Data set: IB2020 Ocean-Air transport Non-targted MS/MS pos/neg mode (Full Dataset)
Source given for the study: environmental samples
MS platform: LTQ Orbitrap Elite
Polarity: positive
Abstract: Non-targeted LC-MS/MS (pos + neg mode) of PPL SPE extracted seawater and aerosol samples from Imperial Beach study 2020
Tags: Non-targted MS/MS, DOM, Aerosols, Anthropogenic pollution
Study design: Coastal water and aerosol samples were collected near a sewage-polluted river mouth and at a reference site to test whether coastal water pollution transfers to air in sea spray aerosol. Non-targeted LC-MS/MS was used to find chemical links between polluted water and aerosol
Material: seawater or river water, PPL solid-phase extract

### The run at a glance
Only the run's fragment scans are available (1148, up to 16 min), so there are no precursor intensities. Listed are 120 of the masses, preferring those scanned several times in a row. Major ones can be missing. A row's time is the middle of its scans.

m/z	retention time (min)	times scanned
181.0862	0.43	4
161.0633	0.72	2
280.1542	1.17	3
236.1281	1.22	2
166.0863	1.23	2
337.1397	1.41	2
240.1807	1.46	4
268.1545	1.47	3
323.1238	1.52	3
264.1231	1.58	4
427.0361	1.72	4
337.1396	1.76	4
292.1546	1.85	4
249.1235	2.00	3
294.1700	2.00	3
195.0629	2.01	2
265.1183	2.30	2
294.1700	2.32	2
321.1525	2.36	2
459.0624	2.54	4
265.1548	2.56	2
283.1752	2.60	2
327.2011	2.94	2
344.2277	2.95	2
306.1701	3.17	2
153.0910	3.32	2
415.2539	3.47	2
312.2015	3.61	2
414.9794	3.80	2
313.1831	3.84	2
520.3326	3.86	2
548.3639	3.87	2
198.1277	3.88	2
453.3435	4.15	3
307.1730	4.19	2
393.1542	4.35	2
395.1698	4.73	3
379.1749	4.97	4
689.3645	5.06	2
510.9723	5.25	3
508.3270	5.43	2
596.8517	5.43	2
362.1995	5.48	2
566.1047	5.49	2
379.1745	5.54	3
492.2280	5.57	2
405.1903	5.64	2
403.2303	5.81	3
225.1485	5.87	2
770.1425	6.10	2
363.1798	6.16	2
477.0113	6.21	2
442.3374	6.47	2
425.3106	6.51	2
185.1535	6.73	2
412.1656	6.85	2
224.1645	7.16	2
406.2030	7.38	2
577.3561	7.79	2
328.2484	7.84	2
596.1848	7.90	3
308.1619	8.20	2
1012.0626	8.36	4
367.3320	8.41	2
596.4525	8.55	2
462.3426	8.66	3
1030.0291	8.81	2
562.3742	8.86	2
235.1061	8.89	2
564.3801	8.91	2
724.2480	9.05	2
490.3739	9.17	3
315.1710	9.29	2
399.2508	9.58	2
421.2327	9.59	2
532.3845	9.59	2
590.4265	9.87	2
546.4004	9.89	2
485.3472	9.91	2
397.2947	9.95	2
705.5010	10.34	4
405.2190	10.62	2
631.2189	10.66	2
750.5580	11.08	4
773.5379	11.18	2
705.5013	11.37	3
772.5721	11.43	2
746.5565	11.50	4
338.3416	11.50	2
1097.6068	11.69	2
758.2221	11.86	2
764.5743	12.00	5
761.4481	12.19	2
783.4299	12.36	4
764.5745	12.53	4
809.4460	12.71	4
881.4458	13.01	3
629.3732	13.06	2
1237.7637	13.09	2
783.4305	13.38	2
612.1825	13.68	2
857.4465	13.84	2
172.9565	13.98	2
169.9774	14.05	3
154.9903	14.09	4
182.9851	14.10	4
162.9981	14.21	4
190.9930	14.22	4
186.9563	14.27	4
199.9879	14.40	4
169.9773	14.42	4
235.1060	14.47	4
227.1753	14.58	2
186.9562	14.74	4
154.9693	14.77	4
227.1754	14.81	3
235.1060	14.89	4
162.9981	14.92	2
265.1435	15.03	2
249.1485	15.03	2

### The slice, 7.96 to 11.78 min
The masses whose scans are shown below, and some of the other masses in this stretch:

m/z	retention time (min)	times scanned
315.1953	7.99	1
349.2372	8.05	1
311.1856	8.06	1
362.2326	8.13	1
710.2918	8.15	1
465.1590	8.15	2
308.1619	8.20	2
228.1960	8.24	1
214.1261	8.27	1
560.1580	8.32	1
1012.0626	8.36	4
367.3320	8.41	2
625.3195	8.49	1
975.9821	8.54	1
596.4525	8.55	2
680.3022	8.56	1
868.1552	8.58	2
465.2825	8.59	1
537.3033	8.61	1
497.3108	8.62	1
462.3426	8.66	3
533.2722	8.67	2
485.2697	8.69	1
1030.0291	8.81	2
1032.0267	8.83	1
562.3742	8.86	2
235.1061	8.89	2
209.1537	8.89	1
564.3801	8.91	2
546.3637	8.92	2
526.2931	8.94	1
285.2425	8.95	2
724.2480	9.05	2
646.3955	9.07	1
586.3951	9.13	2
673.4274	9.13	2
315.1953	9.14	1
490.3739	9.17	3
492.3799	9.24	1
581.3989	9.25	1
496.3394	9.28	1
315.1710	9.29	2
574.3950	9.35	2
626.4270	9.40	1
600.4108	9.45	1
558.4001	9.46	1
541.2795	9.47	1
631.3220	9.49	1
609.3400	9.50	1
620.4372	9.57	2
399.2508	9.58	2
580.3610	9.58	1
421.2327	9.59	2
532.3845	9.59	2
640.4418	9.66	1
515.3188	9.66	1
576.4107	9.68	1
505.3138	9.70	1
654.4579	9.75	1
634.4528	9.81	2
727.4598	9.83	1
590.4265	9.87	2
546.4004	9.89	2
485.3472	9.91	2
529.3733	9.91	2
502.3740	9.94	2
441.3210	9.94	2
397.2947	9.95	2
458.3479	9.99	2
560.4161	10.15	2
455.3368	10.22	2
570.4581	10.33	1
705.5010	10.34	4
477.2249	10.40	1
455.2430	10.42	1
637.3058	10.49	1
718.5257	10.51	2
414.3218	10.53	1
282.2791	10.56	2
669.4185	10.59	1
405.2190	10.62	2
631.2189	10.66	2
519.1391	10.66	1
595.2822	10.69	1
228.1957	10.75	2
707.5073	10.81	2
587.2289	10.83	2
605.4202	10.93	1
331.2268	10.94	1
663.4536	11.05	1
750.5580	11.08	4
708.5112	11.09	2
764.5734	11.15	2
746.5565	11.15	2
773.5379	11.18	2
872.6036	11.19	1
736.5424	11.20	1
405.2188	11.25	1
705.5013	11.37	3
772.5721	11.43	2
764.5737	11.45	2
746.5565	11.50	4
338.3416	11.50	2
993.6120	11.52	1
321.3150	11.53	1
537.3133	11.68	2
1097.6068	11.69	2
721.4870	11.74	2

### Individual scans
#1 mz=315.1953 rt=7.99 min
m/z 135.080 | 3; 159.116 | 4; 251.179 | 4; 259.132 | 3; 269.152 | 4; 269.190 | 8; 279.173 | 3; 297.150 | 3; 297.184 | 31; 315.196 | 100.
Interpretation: The ion is C20H27O3+.
Peak formulas, by exact mass:
  m/z 135.080 C9H11O+
  m/z 159.116 C12H15+
  m/z 251.179 C19H23+ (loss of CH2O2 + H2O)
  m/z 259.132 C16H19O3+ (loss of C4H8)
  m/z 269.152 C18H21O2+ (loss of C2H6O)
  m/z 269.190 C19H25O+ (loss of CH2O2)
  m/z 279.173 C20H23O+ (loss of 2 H2O)
  m/z 297.184 C20H25O2+ (loss of H2O)
  m/z 315.196 C20H27O3+ precursor

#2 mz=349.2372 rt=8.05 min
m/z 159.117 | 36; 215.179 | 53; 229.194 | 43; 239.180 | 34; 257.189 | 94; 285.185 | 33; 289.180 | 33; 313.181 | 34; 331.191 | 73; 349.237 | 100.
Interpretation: The ion is C21H33O4+.
Ranked candidates:
  CCC(=O)OC1CCC2C3CCC45CC(O)CCC4(O5)C3CCC12C as [M+H]+, p=0.11
  COC(=O)C1CC=C(CCC=C(C)CCC=C(C)C)CC1C(=O)OC as [M+H]+, p=0.07
  CCC(=O)OC1CCC2C3CCC4(O)CC(O)CCC4(O)C3CCC12C as [M+H-H2O]+, p=0.07
  none of these, p=0.75
Peak formulas, by exact mass:
  m/z 159.117 C12H15+
  m/z 215.179 C16H23+
  m/z 229.194 C17H25+
  m/z 257.189 C18H25O+ (loss of C3H8O3)
  m/z 349.237 C21H33O4+ precursor

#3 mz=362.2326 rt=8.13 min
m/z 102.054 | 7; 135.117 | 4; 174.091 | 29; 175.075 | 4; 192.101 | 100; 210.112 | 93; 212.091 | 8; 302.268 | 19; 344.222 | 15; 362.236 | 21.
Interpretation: C21H32NO4+; most likely C21H31NO4 as [M+H]+. No structure assigned.
Peak formulas, by exact mass:
  m/z 102.054 C4H8NO2+
  m/z 135.117 C10H15+
  m/z 174.091 C11H12NO+
  m/z 175.075 C11H11O2+
  m/z 192.101 C11H14NO2+
  m/z 210.112 C11H16NO3+
  m/z 212.091 C10H14NO4+

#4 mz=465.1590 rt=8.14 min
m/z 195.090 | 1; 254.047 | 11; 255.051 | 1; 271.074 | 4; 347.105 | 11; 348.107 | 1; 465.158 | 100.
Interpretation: Ranked ion formulas (unconfirmed): C24H25N4O4S+, score 0.70. If right, neutral C24H24N4O4S, [M+H]+. Assuming C24H25N4O4S+: peaks explained: 347.105 C17H19N2O4S+, 254.047 C11H12NO4S+.

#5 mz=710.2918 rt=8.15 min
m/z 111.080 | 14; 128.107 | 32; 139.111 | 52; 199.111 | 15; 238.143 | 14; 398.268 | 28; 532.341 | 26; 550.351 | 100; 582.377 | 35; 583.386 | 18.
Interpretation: Small ions: 139.111 C9H15O+, 128.107 C7H14NO+, 111.080 C7H11O+.

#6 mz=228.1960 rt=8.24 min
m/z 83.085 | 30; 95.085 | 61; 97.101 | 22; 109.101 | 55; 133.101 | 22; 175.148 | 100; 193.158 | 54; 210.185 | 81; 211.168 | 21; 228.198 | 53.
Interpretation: The ion is C13H26NO2+. Likely class: Fatty Acyls.
Peak formulas, by exact mass:
  m/z 83.085 C6H11+
  m/z 95.085 C7H11+
  m/z 97.101 C7H13+
  m/z 109.101 C8H13+
  m/z 133.101 C10H13+
  m/z 175.148 C13H19+ (loss of 2 H2O + NH3)
  m/z 193.158 C13H21O+ (loss of H2O + NH3)
  m/z 210.185 C13H24NO+ (loss of H2O)
  m/z 211.168 C13H23O2+ (loss of NH3)

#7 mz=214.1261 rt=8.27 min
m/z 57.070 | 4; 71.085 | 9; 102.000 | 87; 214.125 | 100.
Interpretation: C11H19NOS, seen as [M+H]+; assigned to Octhilinone, CCCCCCCCn1sccc1=O.
Ranked candidates for C11H19NOS [M+H]+:
  Octhilinone, CCCCCCCCn1sccc1=O, p=0.97
  none of these, p=0.03
Peak formulas, by exact mass:
  m/z 57.070 C4H9+ (*CCCC)
  m/z 71.085 C5H11+ (*CCCCC)
  m/z 102.000 C3H4NOS+
  m/z 214.125 C11H20NOS+ precursor

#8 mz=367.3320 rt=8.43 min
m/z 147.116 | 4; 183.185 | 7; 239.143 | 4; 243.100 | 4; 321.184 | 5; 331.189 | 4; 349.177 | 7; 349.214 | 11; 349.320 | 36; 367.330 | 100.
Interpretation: Tentative composition C22H43N2O2+.
Peak formulas, by exact mass:
  m/z 147.116 C11H15+
  m/z 183.185 C11H23N2+
  m/z 349.320 C22H41N2O+ (loss of H2O)
  m/z 367.330 C22H43N2O2+ precursor

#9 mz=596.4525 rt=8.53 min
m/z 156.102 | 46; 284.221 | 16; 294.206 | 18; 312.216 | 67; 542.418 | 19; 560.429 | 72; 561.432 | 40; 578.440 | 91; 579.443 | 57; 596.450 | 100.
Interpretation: The ion is C34H62NO7+.
Peak formulas, by exact mass:
  m/z 156.102 C8H14NO2+
  m/z 284.221 C16H30NO3+
  m/z 294.206 C17H28NO3+
  m/z 312.216 C17H30NO4+
  m/z 542.418 C34H56NO4+ (loss of 3 H2O)
  m/z 560.429 C34H58NO5+ (loss of 2 H2O)
  m/z 578.440 C34H60NO6+ (loss of H2O)
  m/z 596.450 C34H62NO7+ precursor

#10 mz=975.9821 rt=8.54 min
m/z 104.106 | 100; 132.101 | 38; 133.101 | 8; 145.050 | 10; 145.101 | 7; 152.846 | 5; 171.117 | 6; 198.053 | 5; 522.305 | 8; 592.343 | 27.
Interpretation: Small ions: 145.101 C11H13+, 145.050 C7H5N4+, 133.101 C10H13+, 132.101 C6H14NO2+, 104.106 C5H14NO+.

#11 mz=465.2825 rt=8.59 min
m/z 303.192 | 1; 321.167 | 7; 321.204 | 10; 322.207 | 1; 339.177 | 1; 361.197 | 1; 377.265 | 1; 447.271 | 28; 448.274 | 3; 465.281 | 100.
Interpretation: C24H42NaO7+; most likely C24H42O7 as [M+Na]+. No structure assigned.
Peak formulas, by exact mass:
  m/z 321.167 C16H26NaO5+
  m/z 377.265 C21H38NaO4+ (loss of C3H4O3)
  m/z 447.271 C24H40NaO6+ (loss of H2O)
  m/z 465.281 C24H42NaO7+ precursor

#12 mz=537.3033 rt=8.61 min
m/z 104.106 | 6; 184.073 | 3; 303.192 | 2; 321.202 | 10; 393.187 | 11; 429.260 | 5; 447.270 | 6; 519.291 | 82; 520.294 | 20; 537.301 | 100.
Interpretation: C27H46NaO9+; most likely C27H46O9 as [M+Na]+. No structure assigned.
Peak formulas, by exact mass:
  m/z 321.202 C17H30NaO4+
  m/z 393.187 C19H30NaO7+
  m/z 429.260 C24H38NaO5+
  m/z 447.270 C24H40NaO6+ (loss of C3H6O3)
  m/z 519.291 C27H44NaO8+ (loss of H2O)
  m/z 537.301 C27H46NaO9+ precursor

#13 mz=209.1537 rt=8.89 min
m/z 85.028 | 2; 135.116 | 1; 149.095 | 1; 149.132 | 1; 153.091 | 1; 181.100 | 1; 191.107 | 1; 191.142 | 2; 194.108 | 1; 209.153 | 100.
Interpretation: The ion is C13H21O2+.
Peak formulas, by exact mass:
  m/z 85.028 C4H5O2+
  m/z 135.116 C10H15+ (loss of C3H6O2)
  m/z 149.095 C10H13O+ (loss of C3H8O)
  m/z 149.132 C11H17+ (loss of C2H4O2)
  m/z 153.091 C9H13O2+ (loss of C4H8)
  m/z 191.142 C13H19O+ (loss of H2O)
  m/z 209.153 C13H21O2+ precursor

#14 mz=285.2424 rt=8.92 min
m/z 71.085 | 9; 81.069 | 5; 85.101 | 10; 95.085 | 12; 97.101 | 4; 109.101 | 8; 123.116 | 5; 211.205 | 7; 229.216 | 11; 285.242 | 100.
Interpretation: The ion is C17H33O3+.
Peak formulas, by exact mass:
  m/z 71.085 C5H11+
  m/z 81.069 C6H9+
  m/z 85.101 C6H13+
  m/z 95.085 C7H11+
  m/z 97.101 C7H13+
  m/z 109.101 C8H13+
  m/z 123.116 C9H15+
  m/z 211.205 C14H27O+ (loss of C3H6O2)
  m/z 229.216 C14H29O2+ (loss of C3H4O)
  m/z 285.242 C17H33O3+ precursor

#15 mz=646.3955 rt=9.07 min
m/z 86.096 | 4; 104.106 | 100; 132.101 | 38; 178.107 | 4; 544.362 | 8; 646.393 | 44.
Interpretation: Ranked ion formulas (unconfirmed): C36H56NO9+, score 0.75. Assuming C36H56NO9+: fragment formulas: 544.362 C32H50NO6+, 178.107 C7H16NO4+.

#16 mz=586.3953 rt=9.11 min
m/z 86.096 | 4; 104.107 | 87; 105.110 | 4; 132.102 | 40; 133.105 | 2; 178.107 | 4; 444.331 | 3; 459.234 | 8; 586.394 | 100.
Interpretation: Ranked ion formulas (unconfirmed): C31H56NO9+, score 0.79. Assuming C31H56NO9+: fragment formulas: 178.107 C7H16NO4+, 132.102 C6H14NO2+, 104.107 C5H14NO+, 86.096 C5H12N+.

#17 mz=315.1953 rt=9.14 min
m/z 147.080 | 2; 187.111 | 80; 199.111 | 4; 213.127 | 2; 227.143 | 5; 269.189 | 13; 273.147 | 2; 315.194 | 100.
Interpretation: C20H26O3, seen as [M+H]+. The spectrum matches 1,4a-dimethyl-9-oxo-7-propan-2-yl-3,4,10,10a-tetrahydro-2H-phenanthrene-1-carboxylic acid, CC(C)c1ccc2c(c1)C(=O)CC1C(C)(C(=O)O)CCCC21C (MSI level 2). No standard was run, so an isomer is possible. Class: Prenol lipids.
Peak formulas, by exact mass:
  m/z 147.080 C10H11O+
  m/z 187.111 C13H15O+
  m/z 199.111 C14H15O+
  m/z 213.127 C15H17O+
  m/z 227.143 C16H19O+ (loss of C4H8O2)
  m/z 269.189 C19H25O+ (loss of CH2O2)
  m/z 273.147 C17H21O3+ (loss of C3H6)
  m/z 315.194 C20H27O3+ precursor

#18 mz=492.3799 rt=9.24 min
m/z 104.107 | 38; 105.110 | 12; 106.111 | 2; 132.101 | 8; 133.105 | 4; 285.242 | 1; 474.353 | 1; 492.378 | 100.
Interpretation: Tentative composition C26H52NO7+. What was isolated is the M+2 isotope of that ion.

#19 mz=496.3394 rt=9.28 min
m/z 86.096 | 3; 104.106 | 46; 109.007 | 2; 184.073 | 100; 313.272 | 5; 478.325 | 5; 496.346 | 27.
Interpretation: Level 3: LPC 16:0 | C24H50NO7P | [M+H]+.
Peak formulas, by exact mass:
  m/z 104.106 C5H14NO+
  m/z 184.073 C5H15NO4P+
  m/z 313.272 C19H37O3+

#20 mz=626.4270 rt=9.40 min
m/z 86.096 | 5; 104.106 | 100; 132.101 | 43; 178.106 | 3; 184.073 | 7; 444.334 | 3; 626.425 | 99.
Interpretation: Small ions: 132.101 C6H14NO2+, 104.106 C5H14NO+, 86.096 C5H12N+.

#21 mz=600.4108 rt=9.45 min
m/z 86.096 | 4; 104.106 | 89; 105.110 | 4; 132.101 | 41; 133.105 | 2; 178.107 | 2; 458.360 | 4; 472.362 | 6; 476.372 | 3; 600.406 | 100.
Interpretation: Ranked ion formulas (unconfirmed): C32H58NO9+, score 0.81. Assuming C32H58NO9+: peaks explained: 472.362 C26H50NO6+, 458.360 C29H48NO3+.

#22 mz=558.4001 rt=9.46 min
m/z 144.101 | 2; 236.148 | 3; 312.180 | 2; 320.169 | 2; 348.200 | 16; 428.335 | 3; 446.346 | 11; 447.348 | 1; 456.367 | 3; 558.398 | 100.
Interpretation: Tentative composition C30H56NO8+. This ion alone may not settle the call.
Peak formulas, by exact mass:
  m/z 144.101 C7H14NO2+
  m/z 236.148 C10H22NO5+
  m/z 312.180 C16H26NO5+
  m/z 320.169 C14H26NO7+
  m/z 348.200 C16H30NO7+
  m/z 428.335 C24H46NO5+
  m/z 446.346 C24H48NO6+
  m/z 456.367 C26H50NO5+
  m/z 558.398 C30H56NO8+ precursor

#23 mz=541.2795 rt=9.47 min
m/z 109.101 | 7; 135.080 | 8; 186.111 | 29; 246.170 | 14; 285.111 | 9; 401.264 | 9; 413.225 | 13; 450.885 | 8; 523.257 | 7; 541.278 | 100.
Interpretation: Small ions: 135.080 C9H11O+, 109.101 C8H13+.

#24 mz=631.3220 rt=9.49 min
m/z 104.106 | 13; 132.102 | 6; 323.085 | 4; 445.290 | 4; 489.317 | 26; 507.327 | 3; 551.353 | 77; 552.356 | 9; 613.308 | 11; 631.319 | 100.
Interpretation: Mass differences fit H2O to 613.308, HPO3 to 551.353. Small ions: 132.102 C6H14NO2+, 104.106 C5H14NO+.

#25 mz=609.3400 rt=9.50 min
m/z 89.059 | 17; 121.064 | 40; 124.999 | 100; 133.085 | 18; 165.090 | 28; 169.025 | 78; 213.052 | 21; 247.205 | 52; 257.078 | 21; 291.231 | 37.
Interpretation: Small ions: 165.090 C10H13O2+, 133.085 C6H13O3+, 121.064 C8H9O+, 89.059 C4H9O2+. Ranked ion formulas (unconfirmed): C29H54O11P+, score 0.41; C34H50NaO8+, score 0.16.

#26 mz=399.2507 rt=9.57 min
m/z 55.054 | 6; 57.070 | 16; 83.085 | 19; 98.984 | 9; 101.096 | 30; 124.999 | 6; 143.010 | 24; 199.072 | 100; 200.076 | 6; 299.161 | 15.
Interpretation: Tri(butoxyethyl)phosphate, C18H39O7P, [M+H]+, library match (level 2). SMILES CCCCOCCOP(=O)(OCCOCCCC)OCCOCCCC. Compound class: Organic acids and derivatives / Organic phosphoric acids and derivatives.
Peak formulas, by exact mass:
  m/z 57.070 C4H9+
  m/z 83.085 C6H11+
  m/z 98.984 H4O4P+
  m/z 101.096 C6H13O+
  m/z 124.999 C2H6O4P+
  m/z 143.010 C2H8O5P+
  m/z 199.072 C6H16O5P+
  m/z 299.161 C12H28O6P+

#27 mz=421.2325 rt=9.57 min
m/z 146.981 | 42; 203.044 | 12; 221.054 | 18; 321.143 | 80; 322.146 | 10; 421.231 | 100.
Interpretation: Comes out with scan 26, and together they fit one molecule, C18H39O7P, as [M+H]+ there and [M+Na]+ here. The ion is then C18H39NaO7P+.
Ranked candidates for C18H39O7P [M+Na]+:
  Tri(butoxyethyl)phosphate, CCCCOCCOP(=O)(OCCOCCCC)OCCOCCCC, p=0.17
  none of these, p=0.83
Peak formulas, by exact mass:
  m/z 146.981 C2H5NaO4P+
  m/z 203.044 C6H13NaO4P+
  m/z 221.054 C6H15NaO5P+
  m/z 321.143 C12H27NaO6P+
  m/z 421.231 C18H39NaO7P+ precursor

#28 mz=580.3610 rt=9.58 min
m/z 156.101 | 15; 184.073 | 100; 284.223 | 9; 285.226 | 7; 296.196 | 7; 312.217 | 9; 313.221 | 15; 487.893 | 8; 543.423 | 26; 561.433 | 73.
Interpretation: Tentative composition C28H55NO9P+. Likely class: Glycerophospholipids.
Peak formulas, by exact mass:
  m/z 156.101 C8H14NO2+
  m/z 184.073 C5H15NO4P+
  m/z 312.217 C17H30NO4+

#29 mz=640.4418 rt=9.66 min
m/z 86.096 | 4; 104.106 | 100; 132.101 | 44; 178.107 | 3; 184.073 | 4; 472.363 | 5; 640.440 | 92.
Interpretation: Small ions: 132.101 C6H14NO2+, 104.106 C5H14NO+.

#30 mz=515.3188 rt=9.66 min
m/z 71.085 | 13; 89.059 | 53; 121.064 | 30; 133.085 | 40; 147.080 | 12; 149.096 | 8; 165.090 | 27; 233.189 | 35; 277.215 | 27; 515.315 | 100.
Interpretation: Small ions: 165.090 C10H13O2+, 149.096 C10H13O+, 133.085 C6H13O3+, 121.064 C8H9O+, 89.059 C4H9O2+, 71.085 C5H11+. Ranked ion formulas (unconfirmed): C25H48NaO9+, score 0.22.

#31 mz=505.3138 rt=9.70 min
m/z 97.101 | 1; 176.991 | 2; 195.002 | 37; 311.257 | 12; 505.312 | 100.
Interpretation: Tentative composition C22H50O10P+. This ion alone may not settle the call.

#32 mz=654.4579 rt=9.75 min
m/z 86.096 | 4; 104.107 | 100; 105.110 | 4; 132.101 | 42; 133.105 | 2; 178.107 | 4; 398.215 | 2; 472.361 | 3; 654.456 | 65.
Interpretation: Small ions: 132.101 C6H14NO2+, 104.107 C5H14NO+. Ranked ion formulas (unconfirmed): C36H64NO9+, score 0.79.

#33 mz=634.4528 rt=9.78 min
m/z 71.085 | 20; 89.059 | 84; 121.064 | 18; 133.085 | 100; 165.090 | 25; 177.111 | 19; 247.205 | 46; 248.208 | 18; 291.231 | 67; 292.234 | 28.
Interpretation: C33H60O10, [M+NH4]+: Nonoxynol-9 or an isomer (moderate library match). CCCCCCCCCc1ccc(OCCOCCOCCOCCOCCOCCOCCOCCOCCO)cc1. Compound class: Phenol ethers.
Peak formulas, by exact mass:
  m/z 71.085 C5H11+
  m/z 89.059 C4H9O2+
  m/z 121.064 C8H9O+
  m/z 133.085 C6H13O3+
  m/z 165.090 C10H13O2+
  m/z 177.111 C8H17O4+
  m/z 247.205 C17H27O+
  m/z 291.231 C19H31O2+

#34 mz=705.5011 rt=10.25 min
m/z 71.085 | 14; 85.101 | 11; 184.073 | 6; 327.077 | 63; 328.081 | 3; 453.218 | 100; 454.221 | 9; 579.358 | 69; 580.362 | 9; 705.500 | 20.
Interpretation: Tentative composition C45H70O4P+.
Ranked candidates for C45H69O4P [M+H]+:
  tris(2-nonylphenyl) phosphate, CCCCCCCCCc1ccccc1OP(=O)(Oc1ccccc1CCCCCCCCC)Oc1ccccc1CCCCCCCCC, p=0.09
  tris[2-(7-methyloctyl)phenyl] phosphate, CC(C)CCCCCCc1ccccc1OP(=O)(Oc1ccccc1CCCCCCC(C)C)Oc1ccccc1CCCCCCC(C)C, p=0.07
  tris(4-nonylphenyl) phosphate, CCCCCCCCCc1ccc(OP(=O)(Oc2ccc(CCCCCCCCC)cc2)Oc2ccc(CCCCCCCCC)cc2)cc1, p=0.07
  CCCCCCC(C)(C)c1ccc(OP(=O)(Oc2ccc(C(C)(C)CCCCCC)cc2)Oc2ccc(C(C)(C)CCCCCC)cc2)cc1 (in silico), p=0.04
  none of these, p=0.73
Peak formulas, by exact mass:
  m/z 71.085 C5H11+
  m/z 85.101 C6H13+
  m/z 327.077 C18H16O4P+
  m/z 453.218 C27H34O4P+
  m/z 579.358 C36H52O4P+
  m/z 705.500 C45H70O4P+ precursor

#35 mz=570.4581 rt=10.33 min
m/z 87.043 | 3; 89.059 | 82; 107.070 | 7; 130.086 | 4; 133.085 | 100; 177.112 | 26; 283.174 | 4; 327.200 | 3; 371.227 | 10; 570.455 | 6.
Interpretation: C29H64NO9+; most likely C29H60O9 as [M+NH4]+. No structure assigned. Likely class: Organooxygen compounds.
Ranked candidates for C29H60O9 [M+NH4]+:
  CCCCCCCCCCCC(C)OCCOCCOCCOCCOCCOCCOCCOCCO, p=0.26
  CCCCCCCCCCCCCOCCOCCOCCOCCOCCOCCOCCOCCO, p=0.14
  CCCCCCCCCCC(CC)OCCOCCOCCOCCOCCOCCOCCOCCO (in silico), p=0.04
  CCCCCCC(CCCCCC)OCCOCCOCCOCCOCCOCCOCCOCCO (in silico), p=0.03
  none of these, p=0.53
Peak formulas, by exact mass:
  m/z 89.059 C4H9O2+
  m/z 107.070 C4H11O3+
  m/z 133.085 C6H13O3+
  m/z 177.112 C8H17O4+
  m/z 371.227 C16H35O9+
  m/z 570.455 C29H64NO9+ precursor

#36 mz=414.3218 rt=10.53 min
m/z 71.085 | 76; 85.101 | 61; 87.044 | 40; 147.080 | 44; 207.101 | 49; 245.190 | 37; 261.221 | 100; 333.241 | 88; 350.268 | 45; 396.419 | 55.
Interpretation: Ranked ion formulas (unconfirmed): C23H44NO5+, score 0.53. If right, neutral C23H43NO5, [M+H]+. Assuming C23H44NO5+: assigned product ions: 350.268 C21H36NO3+, 333.241 C21H33O3+, 207.101 C12H15O3+, 147.080 C10H11O+, 87.044 C4H7O2+, 85.101 C6H13+, 71.085 C5H11+.

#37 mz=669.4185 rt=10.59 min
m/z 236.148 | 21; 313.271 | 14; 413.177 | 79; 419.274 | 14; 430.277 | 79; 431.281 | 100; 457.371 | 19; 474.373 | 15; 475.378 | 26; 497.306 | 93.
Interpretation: The ion is C34H62NaO11+. This scan alone may not settle the call.

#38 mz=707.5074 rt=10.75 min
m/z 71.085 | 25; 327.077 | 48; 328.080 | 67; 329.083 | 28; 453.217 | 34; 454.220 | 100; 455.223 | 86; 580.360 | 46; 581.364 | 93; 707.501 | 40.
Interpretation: Tentative composition C45H70O4P+. What was isolated is the M+2 isotope of that ion.

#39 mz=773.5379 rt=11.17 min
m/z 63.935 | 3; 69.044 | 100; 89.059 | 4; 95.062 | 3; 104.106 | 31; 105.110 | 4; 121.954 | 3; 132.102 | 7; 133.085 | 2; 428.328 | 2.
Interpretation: Small ions: 132.102 C6H14NO2+, 104.106 C5H14NO+, 69.044 C3H5N2+.

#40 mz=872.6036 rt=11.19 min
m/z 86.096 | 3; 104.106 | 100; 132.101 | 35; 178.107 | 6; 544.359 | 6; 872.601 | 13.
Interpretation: Tentative composition C54H82NO8+.
Peak formulas, by exact mass:
  m/z 104.106 C5H14NO+
  m/z 132.101 C6H14NO2+
  m/z 178.107 C7H16NO4+
  m/z 872.601 C54H82NO8+ precursor

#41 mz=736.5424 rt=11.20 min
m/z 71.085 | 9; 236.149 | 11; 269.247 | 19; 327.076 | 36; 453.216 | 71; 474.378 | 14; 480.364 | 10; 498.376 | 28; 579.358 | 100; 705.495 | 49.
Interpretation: Tentative composition C46H75NO4P+. This ion alone may not settle the call.
Peak formulas, by exact mass:
  m/z 71.085 C5H11+
  m/z 327.076 C18H16O4P+
  m/z 453.216 C27H34O4P+
  m/z 579.358 C36H52O4P+
  m/z 705.495 C45H70O4P+ (loss of CH5N)

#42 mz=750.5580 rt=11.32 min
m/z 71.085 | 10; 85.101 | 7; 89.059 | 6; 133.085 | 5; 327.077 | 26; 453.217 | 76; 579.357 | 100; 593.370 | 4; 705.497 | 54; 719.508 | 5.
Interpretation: Mass differences fit C2H7N to 705.497. Small ions: 89.059 C4H9O2+, 85.101 C6H13+, 71.085 C5H11+.

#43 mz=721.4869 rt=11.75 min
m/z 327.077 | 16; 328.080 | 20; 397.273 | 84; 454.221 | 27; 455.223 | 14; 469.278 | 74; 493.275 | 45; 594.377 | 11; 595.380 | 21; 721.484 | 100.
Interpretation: No annotation.

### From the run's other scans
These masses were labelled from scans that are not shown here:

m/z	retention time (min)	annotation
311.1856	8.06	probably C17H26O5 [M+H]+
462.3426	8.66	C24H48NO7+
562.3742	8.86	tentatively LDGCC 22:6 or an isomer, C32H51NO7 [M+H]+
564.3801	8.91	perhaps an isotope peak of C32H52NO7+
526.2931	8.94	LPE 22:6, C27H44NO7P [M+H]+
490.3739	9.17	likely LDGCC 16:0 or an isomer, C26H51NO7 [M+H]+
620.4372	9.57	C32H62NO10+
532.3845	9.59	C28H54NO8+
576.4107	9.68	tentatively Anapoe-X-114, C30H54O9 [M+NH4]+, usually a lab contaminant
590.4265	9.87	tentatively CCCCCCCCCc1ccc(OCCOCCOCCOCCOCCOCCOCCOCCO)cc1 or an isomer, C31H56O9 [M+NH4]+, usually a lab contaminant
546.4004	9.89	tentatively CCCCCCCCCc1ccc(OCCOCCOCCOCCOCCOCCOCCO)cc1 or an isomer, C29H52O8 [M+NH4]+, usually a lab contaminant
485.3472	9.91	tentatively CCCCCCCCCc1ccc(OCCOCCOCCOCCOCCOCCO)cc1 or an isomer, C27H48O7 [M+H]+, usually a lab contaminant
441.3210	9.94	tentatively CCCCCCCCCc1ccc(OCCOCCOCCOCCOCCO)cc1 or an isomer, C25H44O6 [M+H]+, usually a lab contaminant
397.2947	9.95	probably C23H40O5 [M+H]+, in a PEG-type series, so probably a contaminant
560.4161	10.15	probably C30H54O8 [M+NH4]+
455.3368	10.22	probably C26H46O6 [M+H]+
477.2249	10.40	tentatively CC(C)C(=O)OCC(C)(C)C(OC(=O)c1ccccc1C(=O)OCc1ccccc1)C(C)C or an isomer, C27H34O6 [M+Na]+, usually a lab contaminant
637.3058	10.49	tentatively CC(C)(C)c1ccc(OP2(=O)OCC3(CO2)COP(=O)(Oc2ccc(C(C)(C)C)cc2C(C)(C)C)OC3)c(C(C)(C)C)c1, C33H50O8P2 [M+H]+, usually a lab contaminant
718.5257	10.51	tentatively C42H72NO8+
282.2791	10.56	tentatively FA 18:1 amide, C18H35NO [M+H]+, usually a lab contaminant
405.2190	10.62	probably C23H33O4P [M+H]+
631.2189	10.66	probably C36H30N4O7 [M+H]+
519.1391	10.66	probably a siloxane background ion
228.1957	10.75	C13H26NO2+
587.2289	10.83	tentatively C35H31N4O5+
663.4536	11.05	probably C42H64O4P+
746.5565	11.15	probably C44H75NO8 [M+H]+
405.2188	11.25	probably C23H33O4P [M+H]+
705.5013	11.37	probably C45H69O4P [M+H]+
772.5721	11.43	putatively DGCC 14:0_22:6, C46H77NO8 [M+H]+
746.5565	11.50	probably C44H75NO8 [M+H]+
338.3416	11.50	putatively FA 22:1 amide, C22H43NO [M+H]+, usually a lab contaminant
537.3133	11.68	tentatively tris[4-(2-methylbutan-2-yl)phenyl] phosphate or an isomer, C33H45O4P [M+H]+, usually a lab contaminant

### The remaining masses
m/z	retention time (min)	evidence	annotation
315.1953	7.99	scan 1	C20H27O3+
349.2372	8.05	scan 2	C21H33O4+
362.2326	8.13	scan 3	probably C21H31NO4 [M+H]+
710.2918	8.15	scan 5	unknown
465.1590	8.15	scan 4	unknown
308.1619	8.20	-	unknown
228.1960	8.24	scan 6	C13H26NO2+
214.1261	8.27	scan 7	Octhilinone, C11H19NOS [M+H]+, usually a lab contaminant
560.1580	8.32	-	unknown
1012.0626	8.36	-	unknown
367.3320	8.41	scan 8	tentatively C22H43N2O2+
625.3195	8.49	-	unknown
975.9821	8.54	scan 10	unknown
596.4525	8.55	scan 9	C34H62NO7+
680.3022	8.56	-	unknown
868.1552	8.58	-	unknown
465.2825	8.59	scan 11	probably C24H42O7 [M+Na]+
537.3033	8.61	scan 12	probably C27H46O9 [M+Na]+
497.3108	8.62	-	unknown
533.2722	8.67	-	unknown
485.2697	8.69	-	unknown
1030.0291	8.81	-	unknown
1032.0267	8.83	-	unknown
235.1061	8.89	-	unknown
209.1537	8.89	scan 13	C13H21O2+
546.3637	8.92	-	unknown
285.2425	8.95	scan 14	C17H33O3+
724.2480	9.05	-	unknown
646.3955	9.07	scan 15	unknown
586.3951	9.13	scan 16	unknown
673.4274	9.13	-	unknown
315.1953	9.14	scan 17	putatively 1,4a-dimethyl-9-oxo-7-propan-2-yl-3,4,10,10a-tetrahydro-2H-phenanthrene-1-carboxylic acid, C20H26O3 [M+H]+
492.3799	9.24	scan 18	perhaps an isotope peak of C26H52NO7+
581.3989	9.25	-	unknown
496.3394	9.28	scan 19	LPC 16:0, C24H50NO7P [M+H]+
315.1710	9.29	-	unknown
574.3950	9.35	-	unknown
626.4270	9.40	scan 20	unknown
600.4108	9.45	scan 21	unknown
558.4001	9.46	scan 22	tentatively C30H56NO8+
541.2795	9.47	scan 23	unknown
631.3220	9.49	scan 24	unknown
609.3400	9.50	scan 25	unknown
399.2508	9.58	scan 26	putatively Tri(butoxyethyl)phosphate, C18H39O7P [M+H]+, usually a lab contaminant
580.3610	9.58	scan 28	tentatively C28H55NO9P+
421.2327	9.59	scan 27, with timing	probably [M+Na]+ of the molecule that gives 399.2508 (putatively Tri(butoxyethyl)phosphate), usually a lab contaminant
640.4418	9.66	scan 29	unknown
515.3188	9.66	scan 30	unknown
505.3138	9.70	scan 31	tentatively C22H50O10P+
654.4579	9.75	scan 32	unknown
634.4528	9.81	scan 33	tentatively Nonoxynol-9 or an isomer, C33H60O10 [M+NH4]+, usually a lab contaminant
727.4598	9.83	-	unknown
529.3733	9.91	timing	probably [M+H]+ of the molecule that gives 546.4004 (tentatively CCCCCCCCCc1ccc(OCCOCCOCCOCCOCCOCCOCCO)cc1 or an isomer), usually a lab contaminant
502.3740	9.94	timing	probably [M+NH4]+ of the molecule that gives 485.3472 (tentatively CCCCCCCCCc1ccc(OCCOCCOCCOCCOCCOCCO)cc1 or an isomer), usually a lab contaminant
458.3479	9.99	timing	probably [M+NH4]+ of the molecule that gives 441.3210 (tentatively CCCCCCCCCc1ccc(OCCOCCOCCOCCOCCO)cc1 or an isomer), usually a lab contaminant
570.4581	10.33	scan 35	probably C29H60O9 [M+NH4]+
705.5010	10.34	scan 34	tentatively C45H70O4P+
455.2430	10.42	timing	probably [M+H]+ of the molecule that gives 477.2249 (C27H34O6), usually a lab contaminant
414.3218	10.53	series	probably an ethoxylated polymer, one of a series with steps of C2H4O
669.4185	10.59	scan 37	probably C34H62NaO11+
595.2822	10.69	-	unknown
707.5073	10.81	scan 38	perhaps an isotope peak of C45H70O4P+
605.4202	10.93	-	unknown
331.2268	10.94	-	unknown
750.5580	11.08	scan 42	unknown
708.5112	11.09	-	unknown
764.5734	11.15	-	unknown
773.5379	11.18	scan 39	unknown
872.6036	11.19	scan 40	tentatively C54H82NO8+
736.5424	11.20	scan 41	tentatively C46H75NO4P+
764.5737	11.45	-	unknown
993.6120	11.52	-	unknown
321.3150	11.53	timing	probably [M+H-NH3]+ of the molecule that gives 338.3416 (putatively FA 22:1 amide), usually a lab contaminant
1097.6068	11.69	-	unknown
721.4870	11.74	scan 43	unknown

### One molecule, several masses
- At 9.58 min, 2 masses probably come from one molecule, putatively Tri(butoxyethyl)phosphate (C18H39O7P), usually a lab contaminant: 399.2508 [M+H]+ and 421.2327 [M+Na]+.
- At 9.89 min, 2 masses probably come from one molecule, tentatively CCCCCCCCCc1ccc(OCCOCCOCCOCCOCCOCCOCCO)cc1 or an isomer (C29H52O8), usually a lab contaminant: 546.4004 [M+NH4]+ and 529.3733 [M+H]+.
- At 9.91 min, 2 masses probably come from one molecule, tentatively CCCCCCCCCc1ccc(OCCOCCOCCOCCOCCOCCO)cc1 or an isomer (C27H48O7), usually a lab contaminant: 485.3472 [M+H]+ and 502.3740 [M+NH4]+.
- At 9.94 min, 2 masses probably come from one molecule, tentatively CCCCCCCCCc1ccc(OCCOCCOCCOCCOCCO)cc1 or an isomer (C25H44O6), usually a lab contaminant: 441.3210 [M+H]+ and 458.3479 [M+NH4]+.
- At 10.40 min, 2 masses probably come from one molecule, tentatively CC(C)C(=O)OCC(C)(C)C(OC(=O)c1ccccc1C(=O)OCc1ccccc1)C(C)C or an isomer (C27H34O6), usually a lab contaminant: 477.2249 [M+Na]+ and 455.2430 [M+H]+.
- At 11.50 min, 2 masses probably come from one molecule, putatively FA 22:1 amide (C22H43NO), usually a lab contaminant: 338.3416 [M+H]+ and 321.3150 [M+H-NH3]+.